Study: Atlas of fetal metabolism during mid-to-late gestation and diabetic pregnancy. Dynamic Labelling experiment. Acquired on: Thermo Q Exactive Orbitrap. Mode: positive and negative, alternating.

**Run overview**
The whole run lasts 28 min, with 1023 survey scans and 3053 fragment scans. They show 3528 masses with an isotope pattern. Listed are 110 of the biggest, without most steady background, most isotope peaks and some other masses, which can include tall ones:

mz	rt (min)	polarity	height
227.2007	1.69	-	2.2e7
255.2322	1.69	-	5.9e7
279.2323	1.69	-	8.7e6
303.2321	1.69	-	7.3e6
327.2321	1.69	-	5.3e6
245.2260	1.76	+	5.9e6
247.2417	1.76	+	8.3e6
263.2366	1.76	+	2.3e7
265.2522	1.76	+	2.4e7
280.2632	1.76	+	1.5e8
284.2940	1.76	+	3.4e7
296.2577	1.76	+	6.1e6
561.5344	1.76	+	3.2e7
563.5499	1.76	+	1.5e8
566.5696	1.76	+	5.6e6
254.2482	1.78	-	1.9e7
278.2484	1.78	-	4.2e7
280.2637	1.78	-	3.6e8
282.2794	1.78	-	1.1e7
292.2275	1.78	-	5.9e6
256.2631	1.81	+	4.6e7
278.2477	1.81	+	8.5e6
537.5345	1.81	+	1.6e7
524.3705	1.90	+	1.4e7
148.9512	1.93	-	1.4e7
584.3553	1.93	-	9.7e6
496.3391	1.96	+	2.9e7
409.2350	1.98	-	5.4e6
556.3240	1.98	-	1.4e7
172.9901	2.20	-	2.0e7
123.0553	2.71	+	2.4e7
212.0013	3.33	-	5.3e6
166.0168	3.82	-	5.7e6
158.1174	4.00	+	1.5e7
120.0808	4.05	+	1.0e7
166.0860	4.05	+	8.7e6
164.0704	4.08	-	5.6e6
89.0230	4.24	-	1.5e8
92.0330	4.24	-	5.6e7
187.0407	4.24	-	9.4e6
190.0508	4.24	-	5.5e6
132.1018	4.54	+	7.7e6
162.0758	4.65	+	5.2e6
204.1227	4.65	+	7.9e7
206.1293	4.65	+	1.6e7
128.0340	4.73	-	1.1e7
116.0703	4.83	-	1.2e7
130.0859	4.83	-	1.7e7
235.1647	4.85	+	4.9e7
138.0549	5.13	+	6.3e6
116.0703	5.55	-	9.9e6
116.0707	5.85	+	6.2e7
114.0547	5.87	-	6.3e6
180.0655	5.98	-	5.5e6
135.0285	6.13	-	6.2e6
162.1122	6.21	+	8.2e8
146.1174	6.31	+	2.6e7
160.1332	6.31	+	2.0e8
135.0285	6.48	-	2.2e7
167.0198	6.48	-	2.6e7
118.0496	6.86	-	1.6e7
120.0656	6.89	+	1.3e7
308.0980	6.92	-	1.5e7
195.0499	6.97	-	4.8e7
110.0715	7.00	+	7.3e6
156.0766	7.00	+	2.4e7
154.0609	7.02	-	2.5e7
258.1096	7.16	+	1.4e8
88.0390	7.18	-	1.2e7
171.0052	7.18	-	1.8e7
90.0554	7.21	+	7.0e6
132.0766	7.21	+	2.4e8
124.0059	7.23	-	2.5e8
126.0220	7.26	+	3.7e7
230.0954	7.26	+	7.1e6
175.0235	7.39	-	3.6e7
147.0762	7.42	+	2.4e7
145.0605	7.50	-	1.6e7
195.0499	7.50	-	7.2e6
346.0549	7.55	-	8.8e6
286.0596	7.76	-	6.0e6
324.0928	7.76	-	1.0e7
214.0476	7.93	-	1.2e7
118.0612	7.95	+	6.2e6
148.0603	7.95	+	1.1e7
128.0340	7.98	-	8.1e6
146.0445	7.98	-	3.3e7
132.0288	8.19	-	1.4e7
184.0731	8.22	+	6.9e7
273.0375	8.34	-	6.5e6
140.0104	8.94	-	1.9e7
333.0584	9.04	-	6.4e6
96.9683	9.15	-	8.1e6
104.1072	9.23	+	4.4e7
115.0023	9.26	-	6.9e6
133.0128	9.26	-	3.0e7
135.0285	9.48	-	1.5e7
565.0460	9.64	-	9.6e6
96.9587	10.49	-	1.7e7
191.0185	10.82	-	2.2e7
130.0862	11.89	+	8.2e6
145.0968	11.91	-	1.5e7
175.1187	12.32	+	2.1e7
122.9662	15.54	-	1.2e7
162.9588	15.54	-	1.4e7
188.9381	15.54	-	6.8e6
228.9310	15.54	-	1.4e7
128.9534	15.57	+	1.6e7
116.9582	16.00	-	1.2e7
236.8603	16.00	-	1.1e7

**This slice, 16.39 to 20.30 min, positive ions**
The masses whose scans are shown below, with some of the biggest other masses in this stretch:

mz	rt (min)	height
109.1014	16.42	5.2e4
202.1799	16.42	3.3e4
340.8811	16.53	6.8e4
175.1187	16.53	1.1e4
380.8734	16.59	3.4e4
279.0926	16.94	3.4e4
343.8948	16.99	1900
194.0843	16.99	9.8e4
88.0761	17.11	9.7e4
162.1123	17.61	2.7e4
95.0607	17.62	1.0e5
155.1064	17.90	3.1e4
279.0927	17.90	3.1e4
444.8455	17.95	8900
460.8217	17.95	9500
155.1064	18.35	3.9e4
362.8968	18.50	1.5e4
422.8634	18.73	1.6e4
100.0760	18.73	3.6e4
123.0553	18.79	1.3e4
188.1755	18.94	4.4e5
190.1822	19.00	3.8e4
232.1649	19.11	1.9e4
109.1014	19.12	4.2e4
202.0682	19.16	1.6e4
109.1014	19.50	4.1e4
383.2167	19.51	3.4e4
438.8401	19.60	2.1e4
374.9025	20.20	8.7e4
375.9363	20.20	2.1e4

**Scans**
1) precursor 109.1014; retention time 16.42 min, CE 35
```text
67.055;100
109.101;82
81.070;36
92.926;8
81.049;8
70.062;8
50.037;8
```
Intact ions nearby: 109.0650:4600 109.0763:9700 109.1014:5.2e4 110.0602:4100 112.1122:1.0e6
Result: The ion is C8H13+. A better scan would help confirm this.
Fragment ions: 109.101 precursor | 81.070 C6H9+ | 67.055 C5H7+

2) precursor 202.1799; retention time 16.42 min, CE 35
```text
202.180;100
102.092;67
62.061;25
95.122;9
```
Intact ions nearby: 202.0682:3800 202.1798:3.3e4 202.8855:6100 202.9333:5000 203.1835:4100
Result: The ion is C11H24NO2+.
Fragment ions: 202.180 precursor | 102.092 C5H12NO+ | 62.061 C2H8NO+
Chance of each structure for C11H23NO2 [M+H]+: 4-Hydroxy-1-(2-hydroxyethyl)-2,2,6,6-tetramethylpiperidine, CC1(C)CC(O)CC(C)(C)N1CCO, p=46% | not listed, p=54%

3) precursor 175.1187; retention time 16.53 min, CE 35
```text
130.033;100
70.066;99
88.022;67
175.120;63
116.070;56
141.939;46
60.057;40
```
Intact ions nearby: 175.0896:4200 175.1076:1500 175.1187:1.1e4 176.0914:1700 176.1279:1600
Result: The ion is C6H15N4O2+.

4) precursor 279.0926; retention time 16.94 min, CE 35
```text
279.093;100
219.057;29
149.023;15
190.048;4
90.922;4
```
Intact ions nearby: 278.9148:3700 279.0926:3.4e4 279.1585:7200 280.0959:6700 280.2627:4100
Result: Tentative composition C18H16OP+. The call may need more than this one scan.

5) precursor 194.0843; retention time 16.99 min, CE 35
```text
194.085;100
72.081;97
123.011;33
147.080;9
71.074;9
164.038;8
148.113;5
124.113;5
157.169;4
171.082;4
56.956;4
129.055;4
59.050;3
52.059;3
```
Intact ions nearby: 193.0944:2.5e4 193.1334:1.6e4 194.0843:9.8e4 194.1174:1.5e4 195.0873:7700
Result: Tentative composition C7H16NO3S+.
Fragment ions: 194.085 precursor | 164.038 C5H10NO3S+ | 123.011 C3H7O3S+ | 72.081 C4H10N+

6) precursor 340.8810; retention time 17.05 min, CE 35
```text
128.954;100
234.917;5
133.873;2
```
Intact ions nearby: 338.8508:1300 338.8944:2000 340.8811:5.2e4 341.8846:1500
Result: Reads as inorganic or metal-containing ion.

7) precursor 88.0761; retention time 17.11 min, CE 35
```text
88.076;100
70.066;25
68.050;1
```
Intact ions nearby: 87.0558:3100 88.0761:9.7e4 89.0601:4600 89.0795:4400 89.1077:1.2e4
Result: Likely formula C4H9NO ([M+H]+, ion C4H10NO+).
Fragment ions: 88.076 precursor | 70.066 C4H8N+
Chance of each structure: 2-(1-Aziridinyl)ethanol, OCCN1CC1 as [M+H]+, p=9% | Morpholine, C1COCCN1 as [M+H]+, p=6% | Diethanolamine, OCCNCCO as [M+H-H2O]+, p=5% | pyrrolidin-3-ol, OC1CCNC1 as [M+H]+, p=4% | not listed, p=76%

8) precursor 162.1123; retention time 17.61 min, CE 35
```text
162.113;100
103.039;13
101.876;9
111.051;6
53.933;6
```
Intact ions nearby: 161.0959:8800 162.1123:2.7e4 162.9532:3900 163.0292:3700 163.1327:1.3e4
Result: The ion is C7H16NO3+.

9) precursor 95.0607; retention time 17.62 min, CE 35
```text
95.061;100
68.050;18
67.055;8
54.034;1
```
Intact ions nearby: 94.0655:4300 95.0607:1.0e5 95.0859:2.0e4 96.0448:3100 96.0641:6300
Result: Likely formula C5H6N2 ([M+H]+, ion C5H7N2+).
Fragment ions: 95.061 precursor | 68.050 C4H6N+ | 54.034 C3H4N+
Chance of each structure for C5H6N2 [M+H]+: 2-methylpyrazine, Cc1cnccn1, p=18% | 1-Vinylimidazole, C=Cn1ccnc1, p=7% | not listed, p=75%

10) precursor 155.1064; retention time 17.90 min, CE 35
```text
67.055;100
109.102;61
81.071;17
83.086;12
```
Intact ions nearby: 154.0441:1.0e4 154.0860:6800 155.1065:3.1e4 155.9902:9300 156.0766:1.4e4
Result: Likely formula C9H14O2 ([M+H]+, ion C9H15O2+).
Fragment ions: 109.102 C8H13+ | 83.086 C6H11+ | 81.071 C6H9+ | 67.055 C5H7+

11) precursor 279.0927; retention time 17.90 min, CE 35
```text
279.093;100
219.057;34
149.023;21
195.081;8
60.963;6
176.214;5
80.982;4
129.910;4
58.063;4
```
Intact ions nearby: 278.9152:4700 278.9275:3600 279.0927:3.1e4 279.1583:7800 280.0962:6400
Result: The ion is C18H16OP+. A better scan would help confirm this.

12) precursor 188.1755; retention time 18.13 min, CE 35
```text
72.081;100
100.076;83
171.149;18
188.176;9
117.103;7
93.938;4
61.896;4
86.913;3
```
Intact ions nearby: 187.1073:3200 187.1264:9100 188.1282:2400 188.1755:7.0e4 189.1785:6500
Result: Tentatively N1-Acetylspermidine, CC(=O)NCCCNCCCCN (C9H21N3O, [M+H]+). Likely class: Carboximidic acids and derivatives.
Fragment ions: 188.176 precursor | 171.149 C9H19N2O+ | 117.103 C5H13N2O+ | 100.076 C5H10NO+ | 72.081 C4H10N+
Chance of each structure for C9H21N3O [M+H]+: N1-Acetylspermidine, CC(=O)NCCCNCCCCN, p=51% | N8-Acetylspermidine, CC(=O)NCCCCNCCCN, p=6% | not listed, p=43%

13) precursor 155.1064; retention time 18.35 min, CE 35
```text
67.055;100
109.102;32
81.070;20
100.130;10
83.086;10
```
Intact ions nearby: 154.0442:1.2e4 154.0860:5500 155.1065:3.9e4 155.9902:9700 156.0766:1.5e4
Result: Likely formula C9H14O2 ([M+H]+, ion C9H15O2+).
Fragment ions: 109.102 C8H13+ | 83.086 C6H11+ | 81.070 C6H9+ | 67.055 C5H7+

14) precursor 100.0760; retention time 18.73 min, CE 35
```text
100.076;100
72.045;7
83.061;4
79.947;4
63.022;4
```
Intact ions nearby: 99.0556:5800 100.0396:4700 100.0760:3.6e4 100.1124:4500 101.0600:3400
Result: Tentative composition C5H10NO+. May be an in-source fragment.

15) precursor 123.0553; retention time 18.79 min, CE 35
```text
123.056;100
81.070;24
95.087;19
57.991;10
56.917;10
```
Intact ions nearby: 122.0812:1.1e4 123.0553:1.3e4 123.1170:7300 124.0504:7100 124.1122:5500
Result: Tentative composition C6H7N2O+. The spectrum may be mixed.

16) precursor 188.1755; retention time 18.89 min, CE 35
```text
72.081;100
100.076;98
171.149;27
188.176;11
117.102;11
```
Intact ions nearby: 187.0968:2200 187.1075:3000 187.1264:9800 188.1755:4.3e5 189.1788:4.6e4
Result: Tentatively N1-Acetylspermidine, CC(=O)NCCCNCCCCN (C9H21N3O, [M+H]+). Likely class: Carboximidic acids and derivatives.
Fragment ions: 188.176 precursor | 171.149 C9H19N2O+ | 117.102 C5H13N2O+ | 100.076 C5H10NO+ | 72.081 C4H10N+
Chance of each structure for C9H21N3O [M+H]+: N1-Acetylspermidine, CC(=O)NCCCNCCCCN, p=52% | N8-Acetylspermidine, CC(=O)NCCCCNCCCN, p=6% | not listed, p=42%

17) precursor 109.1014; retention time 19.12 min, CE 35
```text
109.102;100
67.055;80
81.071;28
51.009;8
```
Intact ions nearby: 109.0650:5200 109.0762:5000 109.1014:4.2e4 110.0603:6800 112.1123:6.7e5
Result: The ion is C8H13+. A better scan would help confirm this.
Fragment ions: 109.102 precursor | 81.071 C6H9+ | 67.055 C5H7+
Chance of each structure for C8H14O [M+H-H2O]+: Cyclooctanone, O=C1CCCCCCC1, p=6% | not listed, p=94%

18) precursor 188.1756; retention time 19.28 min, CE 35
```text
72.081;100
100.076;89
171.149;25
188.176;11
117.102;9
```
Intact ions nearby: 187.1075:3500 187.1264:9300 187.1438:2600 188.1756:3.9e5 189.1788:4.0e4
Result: Neutral formula C9H21N3O ([M+H]+); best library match N1-Acetylspermidine, SMILES CC(=O)NCCCNCCCCN. No standard was run, so an isomer is possible. Compound class: Carboximidic acids and derivatives.
Fragment ions: 188.176 precursor | 171.149 C9H19N2O+ | 117.102 C5H13N2O+ (piece *NCCCNC(C)=O) | 100.076 C5H10NO+ (piece *CCCNC(C)=O) | 72.081 C4H10N+ (piece *CCCCN)

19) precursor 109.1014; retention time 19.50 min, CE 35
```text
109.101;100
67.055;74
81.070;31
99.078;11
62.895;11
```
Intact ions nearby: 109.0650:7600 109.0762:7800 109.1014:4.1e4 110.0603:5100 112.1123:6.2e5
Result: The ion is C8H13+. A better scan would help confirm this.
Fragment ions: 109.101 precursor | 81.070 C6H9+ | 67.055 C5H7+

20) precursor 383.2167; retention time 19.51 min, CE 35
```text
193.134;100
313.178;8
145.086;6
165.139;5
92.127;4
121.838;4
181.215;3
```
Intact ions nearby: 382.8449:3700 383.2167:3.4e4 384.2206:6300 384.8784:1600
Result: Candidate ion formulas, none certain: C19H31N2O6+ 0.51. The first would be C19H30N2O6 as [M+H]+. Under C19H31N2O6+: fragments: 193.134 C11H17N2O+, 165.139 C10H17N2+, 145.086 C7H13O3+.

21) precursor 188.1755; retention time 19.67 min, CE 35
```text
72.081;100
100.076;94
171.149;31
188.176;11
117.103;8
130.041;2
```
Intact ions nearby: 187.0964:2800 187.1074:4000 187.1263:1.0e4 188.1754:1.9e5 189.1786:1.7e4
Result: Tentatively N1-Acetylspermidine, CC(=O)NCCCNCCCCN (C9H21N3O, [M+H]+). Likely class: Carboximidic acids and derivatives.
Fragment ions: 188.176 precursor | 171.149 C9H19N2O+ | 117.103 C5H13N2O+ | 100.076 C5H10NO+ | 72.081 C4H10N+
Chance of each structure for C9H21N3O [M+H]+: N1-Acetylspermidine, CC(=O)NCCCNCCCCN, p=52% | N8-Acetylspermidine, CC(=O)NCCCCNCCCN, p=6% | not listed, p=42%

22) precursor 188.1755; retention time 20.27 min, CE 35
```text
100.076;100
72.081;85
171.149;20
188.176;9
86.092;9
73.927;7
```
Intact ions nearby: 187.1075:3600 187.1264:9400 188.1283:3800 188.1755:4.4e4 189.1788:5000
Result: Likely N1-Acetylspermidine, CC(=O)NCCCNCCCCN or a close isomer (C9H21N3O, [M+H]+). Likely class: Carboximidic acids and derivatives.
Fragment ions: 188.176 precursor | 171.149 C9H19N2O+ | 100.076 C5H10NO+ | 72.081 C4H10N+
Chance of each structure for C9H21N3O [M+H]+: N1-Acetylspermidine, CC(=O)NCCCNCCCCN, p=44% | not listed, p=56%

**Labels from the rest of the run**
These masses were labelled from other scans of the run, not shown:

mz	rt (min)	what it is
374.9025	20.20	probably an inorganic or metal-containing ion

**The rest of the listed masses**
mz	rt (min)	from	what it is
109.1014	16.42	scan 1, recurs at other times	probably C8H13+ (perhaps background, or a peak's tail)
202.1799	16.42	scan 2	C11H24NO2+
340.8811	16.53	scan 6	probably an inorganic or metal-containing ion
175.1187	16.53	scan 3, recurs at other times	probably C6H15N4O2+ (perhaps background, or a peak's tail)
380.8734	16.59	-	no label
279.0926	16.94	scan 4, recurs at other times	tentatively C18H16OP+ (perhaps background, or a peak's tail)
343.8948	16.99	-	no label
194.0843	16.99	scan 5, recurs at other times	tentatively C7H16NO3S+ (perhaps background, or a peak's tail)
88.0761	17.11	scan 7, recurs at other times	probably C4H9NO [M+H]+ (perhaps background, or a peak's tail)
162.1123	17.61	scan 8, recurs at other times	probably C7H16NO3+ (perhaps background, or a peak's tail)
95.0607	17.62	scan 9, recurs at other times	probably C5H6N2 [M+H]+ (perhaps background, or a peak's tail)
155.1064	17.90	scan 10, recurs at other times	probably C9H14O2 [M+H]+ (perhaps background, or a peak's tail)
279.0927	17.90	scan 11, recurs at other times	probably C18H16OP+ (perhaps background, or a peak's tail)
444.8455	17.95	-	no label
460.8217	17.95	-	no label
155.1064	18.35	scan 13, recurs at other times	probably C9H14O2 [M+H]+ (perhaps background, or a peak's tail)
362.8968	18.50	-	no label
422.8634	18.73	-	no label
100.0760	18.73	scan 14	tentatively C5H10NO+
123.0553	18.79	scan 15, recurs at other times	tentatively C6H7N2O+ (the spectrum may be mixed) (perhaps background, or a peak's tail)
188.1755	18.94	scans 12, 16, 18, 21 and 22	putatively N1-Acetylspermidine, C9H21N3O [M+H]+
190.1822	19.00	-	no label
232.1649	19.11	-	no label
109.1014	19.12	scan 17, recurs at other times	probably C8H13+ (perhaps background, or a peak's tail)
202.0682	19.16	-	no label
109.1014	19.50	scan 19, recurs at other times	probably C8H13+ (perhaps background, or a peak's tail)
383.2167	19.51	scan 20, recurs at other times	no label (perhaps background, or a peak's tail)
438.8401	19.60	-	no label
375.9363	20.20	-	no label